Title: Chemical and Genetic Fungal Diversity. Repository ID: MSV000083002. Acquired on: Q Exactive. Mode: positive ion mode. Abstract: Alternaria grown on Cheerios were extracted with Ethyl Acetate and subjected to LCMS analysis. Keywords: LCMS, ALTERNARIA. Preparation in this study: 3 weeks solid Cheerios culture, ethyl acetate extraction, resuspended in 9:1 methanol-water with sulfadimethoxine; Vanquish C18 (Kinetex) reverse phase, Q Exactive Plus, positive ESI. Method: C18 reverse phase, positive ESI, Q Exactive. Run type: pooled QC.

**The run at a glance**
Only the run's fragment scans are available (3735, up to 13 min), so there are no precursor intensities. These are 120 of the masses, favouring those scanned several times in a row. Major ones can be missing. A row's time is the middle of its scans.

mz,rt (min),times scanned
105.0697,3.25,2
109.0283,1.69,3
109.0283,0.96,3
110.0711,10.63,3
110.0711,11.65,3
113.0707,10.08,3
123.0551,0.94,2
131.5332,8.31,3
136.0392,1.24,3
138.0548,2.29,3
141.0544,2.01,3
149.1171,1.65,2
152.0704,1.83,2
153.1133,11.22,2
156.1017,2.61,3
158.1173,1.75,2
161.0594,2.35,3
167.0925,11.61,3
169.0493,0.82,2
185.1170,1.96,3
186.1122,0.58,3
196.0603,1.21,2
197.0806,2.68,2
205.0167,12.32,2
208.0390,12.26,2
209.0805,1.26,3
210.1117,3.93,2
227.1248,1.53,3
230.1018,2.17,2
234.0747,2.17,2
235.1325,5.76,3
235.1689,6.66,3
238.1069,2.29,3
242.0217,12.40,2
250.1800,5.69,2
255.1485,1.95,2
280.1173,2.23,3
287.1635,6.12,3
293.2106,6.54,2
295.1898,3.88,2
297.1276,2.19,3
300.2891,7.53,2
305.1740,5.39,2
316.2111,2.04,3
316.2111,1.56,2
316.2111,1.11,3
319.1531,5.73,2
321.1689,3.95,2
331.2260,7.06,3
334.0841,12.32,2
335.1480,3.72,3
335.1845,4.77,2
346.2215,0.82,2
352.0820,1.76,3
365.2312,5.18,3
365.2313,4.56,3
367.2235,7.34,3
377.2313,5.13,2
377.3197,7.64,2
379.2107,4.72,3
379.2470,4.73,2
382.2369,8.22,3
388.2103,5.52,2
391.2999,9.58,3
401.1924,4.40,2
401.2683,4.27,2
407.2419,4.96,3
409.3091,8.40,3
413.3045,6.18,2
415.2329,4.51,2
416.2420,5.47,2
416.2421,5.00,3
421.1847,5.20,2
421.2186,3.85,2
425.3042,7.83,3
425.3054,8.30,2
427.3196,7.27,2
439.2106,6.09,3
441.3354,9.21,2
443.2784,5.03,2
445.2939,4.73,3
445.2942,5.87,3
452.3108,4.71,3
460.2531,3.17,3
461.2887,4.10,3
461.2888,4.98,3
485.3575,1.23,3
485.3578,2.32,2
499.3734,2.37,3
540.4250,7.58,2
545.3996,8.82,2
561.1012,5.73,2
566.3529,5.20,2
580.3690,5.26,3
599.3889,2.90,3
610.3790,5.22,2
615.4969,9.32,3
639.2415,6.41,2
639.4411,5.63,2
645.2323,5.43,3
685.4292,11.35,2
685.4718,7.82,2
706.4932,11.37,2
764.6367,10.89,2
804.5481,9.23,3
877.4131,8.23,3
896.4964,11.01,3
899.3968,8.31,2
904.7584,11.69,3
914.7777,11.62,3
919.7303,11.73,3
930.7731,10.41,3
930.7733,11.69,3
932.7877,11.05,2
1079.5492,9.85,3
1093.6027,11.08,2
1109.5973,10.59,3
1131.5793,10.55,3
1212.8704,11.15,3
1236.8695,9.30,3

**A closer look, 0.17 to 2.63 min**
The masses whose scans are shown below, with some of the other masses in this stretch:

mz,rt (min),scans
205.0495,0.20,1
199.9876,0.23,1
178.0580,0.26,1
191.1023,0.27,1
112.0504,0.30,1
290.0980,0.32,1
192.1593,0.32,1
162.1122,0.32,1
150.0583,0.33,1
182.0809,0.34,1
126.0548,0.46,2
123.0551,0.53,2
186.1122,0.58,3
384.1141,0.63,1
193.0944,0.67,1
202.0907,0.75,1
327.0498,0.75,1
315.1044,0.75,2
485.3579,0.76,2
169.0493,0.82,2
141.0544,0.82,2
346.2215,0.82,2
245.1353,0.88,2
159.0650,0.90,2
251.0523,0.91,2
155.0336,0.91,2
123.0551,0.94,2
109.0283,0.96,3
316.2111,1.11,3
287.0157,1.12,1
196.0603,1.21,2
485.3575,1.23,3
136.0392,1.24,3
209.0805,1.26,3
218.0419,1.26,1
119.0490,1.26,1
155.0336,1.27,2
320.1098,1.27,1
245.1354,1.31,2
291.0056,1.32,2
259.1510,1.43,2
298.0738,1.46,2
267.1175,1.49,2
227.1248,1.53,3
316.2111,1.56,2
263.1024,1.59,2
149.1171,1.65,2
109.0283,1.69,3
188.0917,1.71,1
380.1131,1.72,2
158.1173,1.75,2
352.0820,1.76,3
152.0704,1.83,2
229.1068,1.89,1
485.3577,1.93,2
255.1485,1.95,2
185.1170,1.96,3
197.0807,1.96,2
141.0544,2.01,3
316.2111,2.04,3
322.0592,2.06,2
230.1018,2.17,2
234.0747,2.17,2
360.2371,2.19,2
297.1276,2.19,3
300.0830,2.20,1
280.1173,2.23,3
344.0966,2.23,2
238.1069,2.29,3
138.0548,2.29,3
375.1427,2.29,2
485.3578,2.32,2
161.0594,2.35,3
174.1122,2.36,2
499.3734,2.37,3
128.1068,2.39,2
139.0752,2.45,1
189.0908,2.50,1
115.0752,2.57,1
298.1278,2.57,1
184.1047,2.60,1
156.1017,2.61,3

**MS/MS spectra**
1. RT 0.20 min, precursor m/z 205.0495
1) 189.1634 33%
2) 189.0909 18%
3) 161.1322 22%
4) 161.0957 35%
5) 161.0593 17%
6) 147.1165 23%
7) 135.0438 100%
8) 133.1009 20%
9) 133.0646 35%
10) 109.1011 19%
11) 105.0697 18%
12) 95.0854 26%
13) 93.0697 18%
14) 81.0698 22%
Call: Mass differences fit CO2 to 161.0593.

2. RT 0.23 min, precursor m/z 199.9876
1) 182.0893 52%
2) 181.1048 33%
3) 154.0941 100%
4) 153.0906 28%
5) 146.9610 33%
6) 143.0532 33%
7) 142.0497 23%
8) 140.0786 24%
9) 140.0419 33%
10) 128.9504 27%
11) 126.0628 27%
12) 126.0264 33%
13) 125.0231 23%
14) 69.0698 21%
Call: Likely iron adduct ion: FeC5H8N2O3+. A better scan would help confirm this.

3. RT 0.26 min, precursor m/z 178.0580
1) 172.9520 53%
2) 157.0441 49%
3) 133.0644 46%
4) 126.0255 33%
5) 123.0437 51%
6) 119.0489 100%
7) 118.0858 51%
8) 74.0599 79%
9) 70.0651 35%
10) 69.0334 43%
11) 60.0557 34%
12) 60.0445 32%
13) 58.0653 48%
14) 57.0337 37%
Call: Best ion formula, uncertain: C6H9N3NaO2+. This spectrum alone may not be enough to confirm it.

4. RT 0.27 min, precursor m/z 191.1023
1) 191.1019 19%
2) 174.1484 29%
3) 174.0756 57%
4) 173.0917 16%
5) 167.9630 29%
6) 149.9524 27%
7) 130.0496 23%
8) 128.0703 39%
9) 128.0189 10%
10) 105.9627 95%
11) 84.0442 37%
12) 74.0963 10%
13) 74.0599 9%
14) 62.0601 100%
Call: Ion C7H15N2O4+, likely [M+H]+ of C7H14N2O4; structure open. Likely class: Carboxylic acids and derivatives.
Possible structures for C7H14N2O4 [M+H]+ (probability): n5-(2-hydroxyethyl)-l-glutamine, NC(CCC(=O)NCCO)C(=O)O, p=0.28; 2-amino-5-(2-aminoethoxy)-5-oxopentanoic acid, NCCOC(=O)CCC(N)C(=O)O, p=0.17; not listed, p=0.55
Annotated peaks: 191.1019 = precursor; 174.0756 = C7H12NO4+; 173.0917 = C7H13N2O3+; 130.0496 = C5H8NO3+; 128.0703 = C6H10NO2+; 84.0442 = C4H6NO+; 74.0963 = C4H12N+; 74.0599 = C3H8NO+; 62.0601 = C2H8NO+

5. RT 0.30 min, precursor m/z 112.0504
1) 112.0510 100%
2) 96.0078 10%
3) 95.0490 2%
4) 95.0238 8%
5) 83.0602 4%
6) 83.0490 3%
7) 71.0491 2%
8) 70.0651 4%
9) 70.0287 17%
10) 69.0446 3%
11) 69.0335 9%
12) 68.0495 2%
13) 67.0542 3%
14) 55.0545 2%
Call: Ion C4H6N3O+, likely [M+H]+ of C4H5N3O; structure open.

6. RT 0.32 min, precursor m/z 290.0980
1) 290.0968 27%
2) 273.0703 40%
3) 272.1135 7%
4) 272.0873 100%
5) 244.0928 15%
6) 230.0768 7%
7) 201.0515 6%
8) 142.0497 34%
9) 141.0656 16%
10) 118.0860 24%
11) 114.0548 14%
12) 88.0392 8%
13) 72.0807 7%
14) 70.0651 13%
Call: Ion formula C10H16N3O7+; adduct and structure open. A better scan would help confirm this.
Annotated peaks: 290.0968 = precursor; 273.0703 = C10H13N2O7+; 272.0873 = C10H14N3O6+; 244.0928 = C9H14N3O5+; 230.0768 = C8H12N3O5+; 142.0497 = C6H8NO3+; 141.0656 = C6H9N2O2+; 118.0860 = C5H12NO2+; 114.0548 = C5H8NO2+; 88.0392 = C3H6NO2+; 72.0807 = C4H10N+; 70.0651 = C4H8N+

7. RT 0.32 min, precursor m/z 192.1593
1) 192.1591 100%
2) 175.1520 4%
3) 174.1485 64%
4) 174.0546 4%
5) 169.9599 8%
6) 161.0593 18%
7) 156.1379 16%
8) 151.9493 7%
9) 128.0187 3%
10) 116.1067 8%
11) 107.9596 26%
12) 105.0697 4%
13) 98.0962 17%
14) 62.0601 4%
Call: Ion C9H22NO3+, likely [M+H]+ of C9H21NO3; structure open.
Possible structures for C9H21NO3 [M+H]+ (probability): Triisopropanolamine, CC(O)CN(CC(C)O)CC(C)O, p=0.41; 1-[2-hydroxypropan-2-yl(1-hydroxypropyl)amino]propan-1-ol, CCC(O)N(C(O)CC)C(C)(C)O, p=0.05; not listed, p=0.54
Annotated peaks: 192.1591 = precursor; 174.1485 = C9H20NO2+; 156.1379 = C9H18NO+; 116.1067 = C6H14NO+; 105.0697 = C8H9+; 98.0962 = C6H12N+; 62.0601 = C2H8NO+

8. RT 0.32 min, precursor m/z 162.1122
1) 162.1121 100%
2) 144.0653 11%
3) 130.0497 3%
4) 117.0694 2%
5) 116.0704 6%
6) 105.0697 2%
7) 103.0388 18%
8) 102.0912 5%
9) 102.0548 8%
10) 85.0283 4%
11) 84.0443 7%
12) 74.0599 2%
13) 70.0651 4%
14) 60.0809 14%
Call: Ion formula C7H16NO3+; adduct and structure open.
Annotated peaks: 162.1121 = precursor; 116.0704 = C5H10NO2+; 103.0388 = C4H7O3+; 102.0912 = C5H12NO+; 102.0548 = C4H8NO2+; 85.0283 = C4H5O2+; 84.0443 = C4H6NO+; 74.0599 = C3H8NO+; 70.0651 = C4H8N+; 60.0809 = C3H10N+

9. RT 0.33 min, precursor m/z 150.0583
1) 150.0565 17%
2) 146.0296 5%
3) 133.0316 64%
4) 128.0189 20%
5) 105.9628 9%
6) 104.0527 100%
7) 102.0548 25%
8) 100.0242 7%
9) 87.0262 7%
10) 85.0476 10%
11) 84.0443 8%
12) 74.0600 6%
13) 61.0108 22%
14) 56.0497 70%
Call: Level 3: C5H11NO2S | [M+H]+ | Methionine or isomer | CSCCC(N)C(=O)O.
Annotated peaks: 150.0565 = precursor; 133.0316 = C5H9O2S+; 104.0527 = C4H10NS+; 102.0548 = C4H8NO2+; 87.0262 = C4H7S+; 84.0443 = C4H6NO+; 74.0600 = C3H8NO+; 61.0108 = C2H5S+; 56.0497 = C3H6N+

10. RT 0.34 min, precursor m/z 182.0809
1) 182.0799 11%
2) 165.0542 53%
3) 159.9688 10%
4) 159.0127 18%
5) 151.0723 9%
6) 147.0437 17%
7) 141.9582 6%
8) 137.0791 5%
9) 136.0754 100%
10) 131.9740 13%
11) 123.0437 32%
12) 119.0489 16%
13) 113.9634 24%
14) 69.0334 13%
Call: Level 3: C9H11NO3 | [M+H]+ | Tyrosine or isomer | NC(Cc1ccc(O)cc1)C(=O)O.
Annotated peaks: 182.0799 = precursor; 165.0542 = C9H9O3+; 147.0437 = C9H7O2+; 136.0754 = C8H10NO+; 123.0437 = C7H7O2+; 119.0489 = C8H7O+

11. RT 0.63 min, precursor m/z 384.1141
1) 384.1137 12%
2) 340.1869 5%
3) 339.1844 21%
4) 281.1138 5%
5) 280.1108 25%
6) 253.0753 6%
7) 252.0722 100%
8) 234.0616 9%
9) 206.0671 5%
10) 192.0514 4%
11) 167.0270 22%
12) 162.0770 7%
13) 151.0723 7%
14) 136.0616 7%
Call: Tentatively S-N6-succinyladenosine, O=C(O)CC(Nc1ncnc2c1ncn2C1OC(CO)C(O)C1O)C(=O)O (C14H17N5O8, [M+H]+). Likely class: Purine nucleosides.
Possible structures for C14H17N5O8 [M+H]+ (probability): S-N6-succinyladenosine, O=C(O)CC(Nc1ncnc2c1ncn2C1OC(CO)C(O)C1O)C(=O)O, p=0.52; O=C(O)CN(CC(=O)O)c1ncnc2c1ncn2C1OC(CO)C(O)C1O, p=0.03; not listed, p=0.45
Annotated peaks: 384.1137 = precursor; 252.0722 = C9H10N5O4+; 234.0616 = C9H8N5O3+; 206.0671 = C8H8N5O2+; 192.0514 = C7H6N5O2+; 162.0770 = C7H8N5+; 136.0616 = C5H6N5+

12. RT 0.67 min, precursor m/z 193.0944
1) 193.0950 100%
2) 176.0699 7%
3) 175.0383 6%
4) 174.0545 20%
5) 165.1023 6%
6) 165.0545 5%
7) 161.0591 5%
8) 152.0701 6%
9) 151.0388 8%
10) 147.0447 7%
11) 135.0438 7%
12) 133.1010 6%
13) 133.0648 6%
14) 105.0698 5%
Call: Ion formula C8H14N2NaO2+; adduct and structure open. Another ion of the same compound would help confirm this.

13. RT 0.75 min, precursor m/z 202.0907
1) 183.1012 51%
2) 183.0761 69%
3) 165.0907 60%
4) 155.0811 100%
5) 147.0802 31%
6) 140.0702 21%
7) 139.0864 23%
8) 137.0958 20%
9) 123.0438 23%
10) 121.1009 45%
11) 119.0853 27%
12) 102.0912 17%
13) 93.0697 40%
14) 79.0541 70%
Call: Low-mass fragments fit 140.0702 C7H10NO2+, 137.0958 C9H13O+, 121.1009 C9H13+, 102.0912 C5H12NO+, 93.0697 C7H9+, 79.0541 C6H7+.

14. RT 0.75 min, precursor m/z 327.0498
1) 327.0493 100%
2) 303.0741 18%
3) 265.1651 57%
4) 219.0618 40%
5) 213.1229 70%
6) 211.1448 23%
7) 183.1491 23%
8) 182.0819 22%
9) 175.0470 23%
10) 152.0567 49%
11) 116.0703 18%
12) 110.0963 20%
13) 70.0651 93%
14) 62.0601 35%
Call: Low-mass fragments fit 116.0703 C5H10NO2+, 110.0963 C7H12N+, 70.0651 C4H8N+, 62.0601 C2H8NO+.

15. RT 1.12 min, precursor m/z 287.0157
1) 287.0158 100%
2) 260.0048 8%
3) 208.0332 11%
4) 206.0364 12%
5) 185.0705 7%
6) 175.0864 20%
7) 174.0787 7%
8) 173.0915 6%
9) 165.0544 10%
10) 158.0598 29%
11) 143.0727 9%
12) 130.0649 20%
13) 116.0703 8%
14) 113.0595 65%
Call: Mass differences fit HCN to 260.0048.

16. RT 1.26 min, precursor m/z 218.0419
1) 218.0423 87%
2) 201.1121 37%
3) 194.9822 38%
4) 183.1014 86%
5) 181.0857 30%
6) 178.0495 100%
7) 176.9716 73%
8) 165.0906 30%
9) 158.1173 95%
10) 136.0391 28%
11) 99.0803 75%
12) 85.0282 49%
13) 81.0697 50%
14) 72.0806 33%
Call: Ion C9H9NNaO4+, likely [M+Na]+ of C9H9NO4; structure open. Some main peaks are unassigned, so the spectrum may be mixed.

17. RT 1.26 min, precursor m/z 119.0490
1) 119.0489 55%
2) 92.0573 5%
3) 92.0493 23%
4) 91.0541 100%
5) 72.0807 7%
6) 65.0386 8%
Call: Ion formula C8H7O+; adduct and structure open.
Annotated peaks: 119.0489 = precursor; 91.0541 = C7H7+; 65.0386 = C5H5+

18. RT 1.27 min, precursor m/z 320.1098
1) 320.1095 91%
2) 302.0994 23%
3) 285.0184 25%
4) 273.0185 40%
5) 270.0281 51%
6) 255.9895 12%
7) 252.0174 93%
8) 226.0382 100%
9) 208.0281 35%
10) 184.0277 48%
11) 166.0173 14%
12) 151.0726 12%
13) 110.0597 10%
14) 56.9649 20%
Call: Ion formula C14H19NNaO6+; adduct and structure open. A better scan would help confirm this. Some main peaks are unassigned, so the spectrum may be mixed.

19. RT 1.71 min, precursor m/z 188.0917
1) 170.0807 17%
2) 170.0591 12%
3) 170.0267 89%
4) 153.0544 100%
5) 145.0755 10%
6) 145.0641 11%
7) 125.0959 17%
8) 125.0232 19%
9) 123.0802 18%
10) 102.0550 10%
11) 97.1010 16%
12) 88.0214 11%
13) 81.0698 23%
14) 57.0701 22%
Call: Ion formula C8H14NO4+; adduct and structure open. A better scan would help confirm this.
Annotated peaks: 170.0807 = C8H12NO3+; 153.0544 = C8H9O3+; 125.0232 = C6H5O3+; 97.1010 = C7H13+; 81.0698 = C6H9+; 57.0701 = C4H9+

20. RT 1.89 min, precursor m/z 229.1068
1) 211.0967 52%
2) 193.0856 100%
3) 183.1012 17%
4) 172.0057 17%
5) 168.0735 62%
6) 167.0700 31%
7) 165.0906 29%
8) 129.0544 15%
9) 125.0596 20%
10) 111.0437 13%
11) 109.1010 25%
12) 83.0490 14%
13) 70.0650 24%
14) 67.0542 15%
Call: Mass differences fit H2O to 211.0967, 2 H2O to 193.0856, CH2O2 to 183.1012, CH2O2 + H2O to 165.0906. Low-mass fragments fit 129.0544 C6H9O3+, 125.0596 C7H9O2+, 111.0437 C6H7O2+, 109.1010 C8H13+, 83.0490 C5H7O+, 70.0650 C4H8N+, 67.0542 C5H7+.

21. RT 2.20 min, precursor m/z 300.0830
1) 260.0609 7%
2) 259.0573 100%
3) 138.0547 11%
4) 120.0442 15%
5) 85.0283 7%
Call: Best ion formula, uncertain: C14H15NNaO5+. Another ion of the same compound would help confirm this.
Annotated peaks: 259.0573 = C12H12NaO5+; 138.0547 = C7H8NO2+; 120.0442 = C7H6NO+; 85.0283 = C4H5O2+

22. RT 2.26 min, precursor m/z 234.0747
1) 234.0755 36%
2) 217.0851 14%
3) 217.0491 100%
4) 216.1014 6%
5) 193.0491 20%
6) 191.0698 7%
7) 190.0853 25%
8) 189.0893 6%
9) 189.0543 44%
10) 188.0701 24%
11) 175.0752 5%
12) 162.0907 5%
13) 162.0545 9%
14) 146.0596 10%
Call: Mass differences fit NH3 to 217.0491, CO2 to 190.0853, CH3NO to 189.0543, CH2O2 to 188.0701.

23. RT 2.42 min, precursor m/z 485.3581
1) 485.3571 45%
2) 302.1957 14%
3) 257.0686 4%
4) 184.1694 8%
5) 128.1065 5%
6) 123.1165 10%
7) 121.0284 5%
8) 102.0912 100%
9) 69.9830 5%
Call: [M+H]+ of C26H48N2O6, probably CC1(C)CC(OC(=O)CCC(=O)OC2CC(C)(C)N(CCO)C(C)(C)C2)CC(C)(C)N1CCO.
Possible structures for C26H48N2O6 [M+H]+ (probability): CC1(C)CC(OC(=O)CCC(=O)OC2CC(C)(C)N(CCO)C(C)(C)C2)CC(C)(C)N1CCO, p=0.71; CCON1C(C)(C)CC(OC(=O)CCC(=O)OC2CC(C)(C)N(OCC)C(C)(C)C2)CC1(C)C, p=0.04; not listed, p=0.25
Annotated peaks: 485.3571 = precursor; 302.1957 = C15H28NO5+ from *OC(=O)CCC(=O)OC1CC(C)(C)N(CCO)C(C)(C)C1; 184.1694 = C11H22NO+ from *C1CC(C)(C)N(CCO)C(C)(C)C1; 128.1065 = C7H14NO+; 123.1165 = C9H15+; 121.0284 = C7H5O2+; 102.0912 = C5H12NO+

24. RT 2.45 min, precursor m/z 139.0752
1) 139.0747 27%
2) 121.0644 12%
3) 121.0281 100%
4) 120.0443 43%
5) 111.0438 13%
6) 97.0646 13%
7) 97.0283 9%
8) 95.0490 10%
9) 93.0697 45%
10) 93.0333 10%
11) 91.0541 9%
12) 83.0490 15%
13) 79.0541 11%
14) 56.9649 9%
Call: Ion formula C8H11O2+; adduct and structure open.

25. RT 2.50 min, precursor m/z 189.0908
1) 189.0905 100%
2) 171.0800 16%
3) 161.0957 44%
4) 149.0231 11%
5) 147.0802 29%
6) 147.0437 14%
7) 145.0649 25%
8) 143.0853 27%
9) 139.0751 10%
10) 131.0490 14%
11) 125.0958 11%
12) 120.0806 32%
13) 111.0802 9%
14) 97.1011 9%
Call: Mass differences fit H2O to 171.0800, CO to 161.0957, C2H2O to 147.0802, CH2O2 to 143.0853. Low-mass fragments fit 143.0853 C11H11+, 125.0958 C8H13O+, 120.0806 C8H10N+, 111.0802 C7H11O+.

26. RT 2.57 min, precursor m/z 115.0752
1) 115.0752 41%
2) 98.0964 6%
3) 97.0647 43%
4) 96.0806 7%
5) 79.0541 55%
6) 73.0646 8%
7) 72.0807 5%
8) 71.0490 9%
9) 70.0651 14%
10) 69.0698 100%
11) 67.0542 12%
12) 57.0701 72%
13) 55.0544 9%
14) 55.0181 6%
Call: Mass differences fit H2O to 97.0647, 2 H2O to 79.0541, CH2O2 to 69.0698. Low-mass fragments fit 97.0647 C6H9O+, 73.0646 C4H9O+, 71.0490 C4H7O+, 70.0651 C4H8N+, 69.0698 C5H9+, 67.0542 C5H7+, 57.0701 C4H9+, 55.0544 C4H7+, 55.0181 C3H3O+.

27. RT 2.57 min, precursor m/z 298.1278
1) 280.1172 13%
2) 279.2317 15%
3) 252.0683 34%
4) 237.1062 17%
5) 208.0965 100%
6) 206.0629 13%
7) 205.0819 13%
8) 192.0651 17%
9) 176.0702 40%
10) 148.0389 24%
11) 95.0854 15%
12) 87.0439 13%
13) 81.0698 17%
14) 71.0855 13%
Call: Best ion formula, uncertain: C14H20NO6+.
Annotated peaks: 280.1172 = C14H18NO5+; 208.0965 = C11H14NO3+; 192.0651 = C10H10NO3+; 176.0702 = C10H10NO2+; 148.0389 = C8H6NO2+; 95.0854 = C7H11+; 87.0439 = C4H7O2+; 81.0698 = C6H9+; 71.0855 = C5H11+

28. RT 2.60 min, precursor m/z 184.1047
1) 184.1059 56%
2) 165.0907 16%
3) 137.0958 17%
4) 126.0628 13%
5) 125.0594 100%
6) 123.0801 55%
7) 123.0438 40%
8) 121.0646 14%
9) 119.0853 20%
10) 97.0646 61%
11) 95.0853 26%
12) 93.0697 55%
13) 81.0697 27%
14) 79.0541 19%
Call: Ion C10H15O3+, likely [M+H]+ of C10H14O3; structure open. The selected precursor is its M+1 isotope peak.

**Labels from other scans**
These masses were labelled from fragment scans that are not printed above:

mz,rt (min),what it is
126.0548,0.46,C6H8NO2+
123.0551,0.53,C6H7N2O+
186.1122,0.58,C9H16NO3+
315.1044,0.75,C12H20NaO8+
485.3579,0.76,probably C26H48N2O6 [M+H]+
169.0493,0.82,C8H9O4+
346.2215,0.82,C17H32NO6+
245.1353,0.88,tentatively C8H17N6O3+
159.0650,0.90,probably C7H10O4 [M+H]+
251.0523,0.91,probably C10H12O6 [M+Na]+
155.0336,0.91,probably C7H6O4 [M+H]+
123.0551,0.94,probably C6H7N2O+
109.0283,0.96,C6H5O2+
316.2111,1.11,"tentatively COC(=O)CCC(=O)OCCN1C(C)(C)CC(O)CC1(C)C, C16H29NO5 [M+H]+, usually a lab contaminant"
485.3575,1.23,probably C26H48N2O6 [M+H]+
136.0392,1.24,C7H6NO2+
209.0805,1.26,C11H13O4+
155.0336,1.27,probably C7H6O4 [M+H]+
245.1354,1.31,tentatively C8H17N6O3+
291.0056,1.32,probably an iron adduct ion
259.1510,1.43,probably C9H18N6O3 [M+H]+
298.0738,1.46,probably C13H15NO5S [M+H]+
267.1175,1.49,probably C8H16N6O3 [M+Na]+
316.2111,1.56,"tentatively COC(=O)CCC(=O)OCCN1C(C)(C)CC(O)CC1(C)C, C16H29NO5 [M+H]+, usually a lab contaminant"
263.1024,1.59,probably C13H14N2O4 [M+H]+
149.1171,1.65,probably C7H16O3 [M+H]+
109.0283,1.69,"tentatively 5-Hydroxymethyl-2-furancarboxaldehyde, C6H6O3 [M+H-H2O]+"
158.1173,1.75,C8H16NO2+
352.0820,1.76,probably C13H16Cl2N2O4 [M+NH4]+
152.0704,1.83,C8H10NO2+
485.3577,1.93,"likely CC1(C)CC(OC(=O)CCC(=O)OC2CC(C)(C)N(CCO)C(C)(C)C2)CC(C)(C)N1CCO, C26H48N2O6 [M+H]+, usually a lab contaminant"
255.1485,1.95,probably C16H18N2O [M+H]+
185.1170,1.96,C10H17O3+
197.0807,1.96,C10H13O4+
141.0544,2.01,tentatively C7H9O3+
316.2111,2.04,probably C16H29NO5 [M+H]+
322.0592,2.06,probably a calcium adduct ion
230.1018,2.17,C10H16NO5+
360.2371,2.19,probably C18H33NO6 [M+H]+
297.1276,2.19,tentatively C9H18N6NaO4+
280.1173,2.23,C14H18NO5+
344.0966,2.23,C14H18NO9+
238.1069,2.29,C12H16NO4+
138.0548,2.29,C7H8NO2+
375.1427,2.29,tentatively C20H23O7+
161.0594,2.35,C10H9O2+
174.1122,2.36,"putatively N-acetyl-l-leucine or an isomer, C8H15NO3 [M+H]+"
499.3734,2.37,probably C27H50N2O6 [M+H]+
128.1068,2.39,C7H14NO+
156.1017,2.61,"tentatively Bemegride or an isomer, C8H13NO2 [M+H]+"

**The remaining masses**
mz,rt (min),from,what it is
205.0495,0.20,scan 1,not assigned
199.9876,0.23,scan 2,probably an iron adduct ion
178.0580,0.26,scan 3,tentatively C6H9N3NaO2+
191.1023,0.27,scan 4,probably C7H14N2O4 [M+H]+
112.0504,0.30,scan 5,probably C4H5N3O [M+H]+
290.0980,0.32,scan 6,probably C10H16N3O7+
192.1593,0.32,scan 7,probably C9H21NO3 [M+H]+
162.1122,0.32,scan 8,C7H16NO3+
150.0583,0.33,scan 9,"tentatively Methionine or an isomer, C5H11NO2S [M+H]+"
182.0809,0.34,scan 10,"tentatively Tyrosine or an isomer, C9H11NO3 [M+H]+"
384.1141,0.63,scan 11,"tentatively S-N6-succinyladenosine, C14H17N5O8 [M+H]+"
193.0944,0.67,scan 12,probably C8H14N2NaO2+
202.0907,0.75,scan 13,not assigned
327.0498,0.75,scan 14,not assigned
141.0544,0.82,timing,probably [M+H-H2O]+ of the molecule that gives 159.0650 (C7H10O4)
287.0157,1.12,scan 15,not assigned
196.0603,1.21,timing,probably [M+H]+ of the molecule that gives 218.0419 (C9H9NO4)
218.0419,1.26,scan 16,probably C9H9NO4 [M+Na]+ (the spectrum may be mixed)
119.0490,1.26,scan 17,C8H7O+
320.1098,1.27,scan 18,probably C14H19NNaO6+ (the spectrum may be mixed)
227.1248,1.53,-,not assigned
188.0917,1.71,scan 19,probably C8H14NO4+
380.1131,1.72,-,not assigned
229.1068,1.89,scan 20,not assigned
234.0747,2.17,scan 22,not assigned
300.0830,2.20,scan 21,tentatively C14H15NNaO5+
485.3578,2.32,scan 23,"likely CC1(C)CC(OC(=O)CCC(=O)OC2CC(C)(C)N(CCO)C(C)(C)C2)CC(C)(C)N1CCO, C26H48N2O6 [M+H]+, usually a lab contaminant"
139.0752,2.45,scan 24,probably C8H11O2+
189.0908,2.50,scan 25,not assigned
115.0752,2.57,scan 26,not assigned
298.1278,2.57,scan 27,tentatively C14H20NO6+
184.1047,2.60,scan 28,perhaps an isotope peak of C10H15O3+

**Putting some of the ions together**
- At 0.90 min, 2 masses probably come from one molecule, C7H10O4: 159.0650 [M+H]+ and 141.0544 [M+H-H2O]+.
- At 1.26 min, 2 masses probably come from one molecule, C9H9NO4: 218.0419 [M+Na]+ and 196.0603 [M+H]+.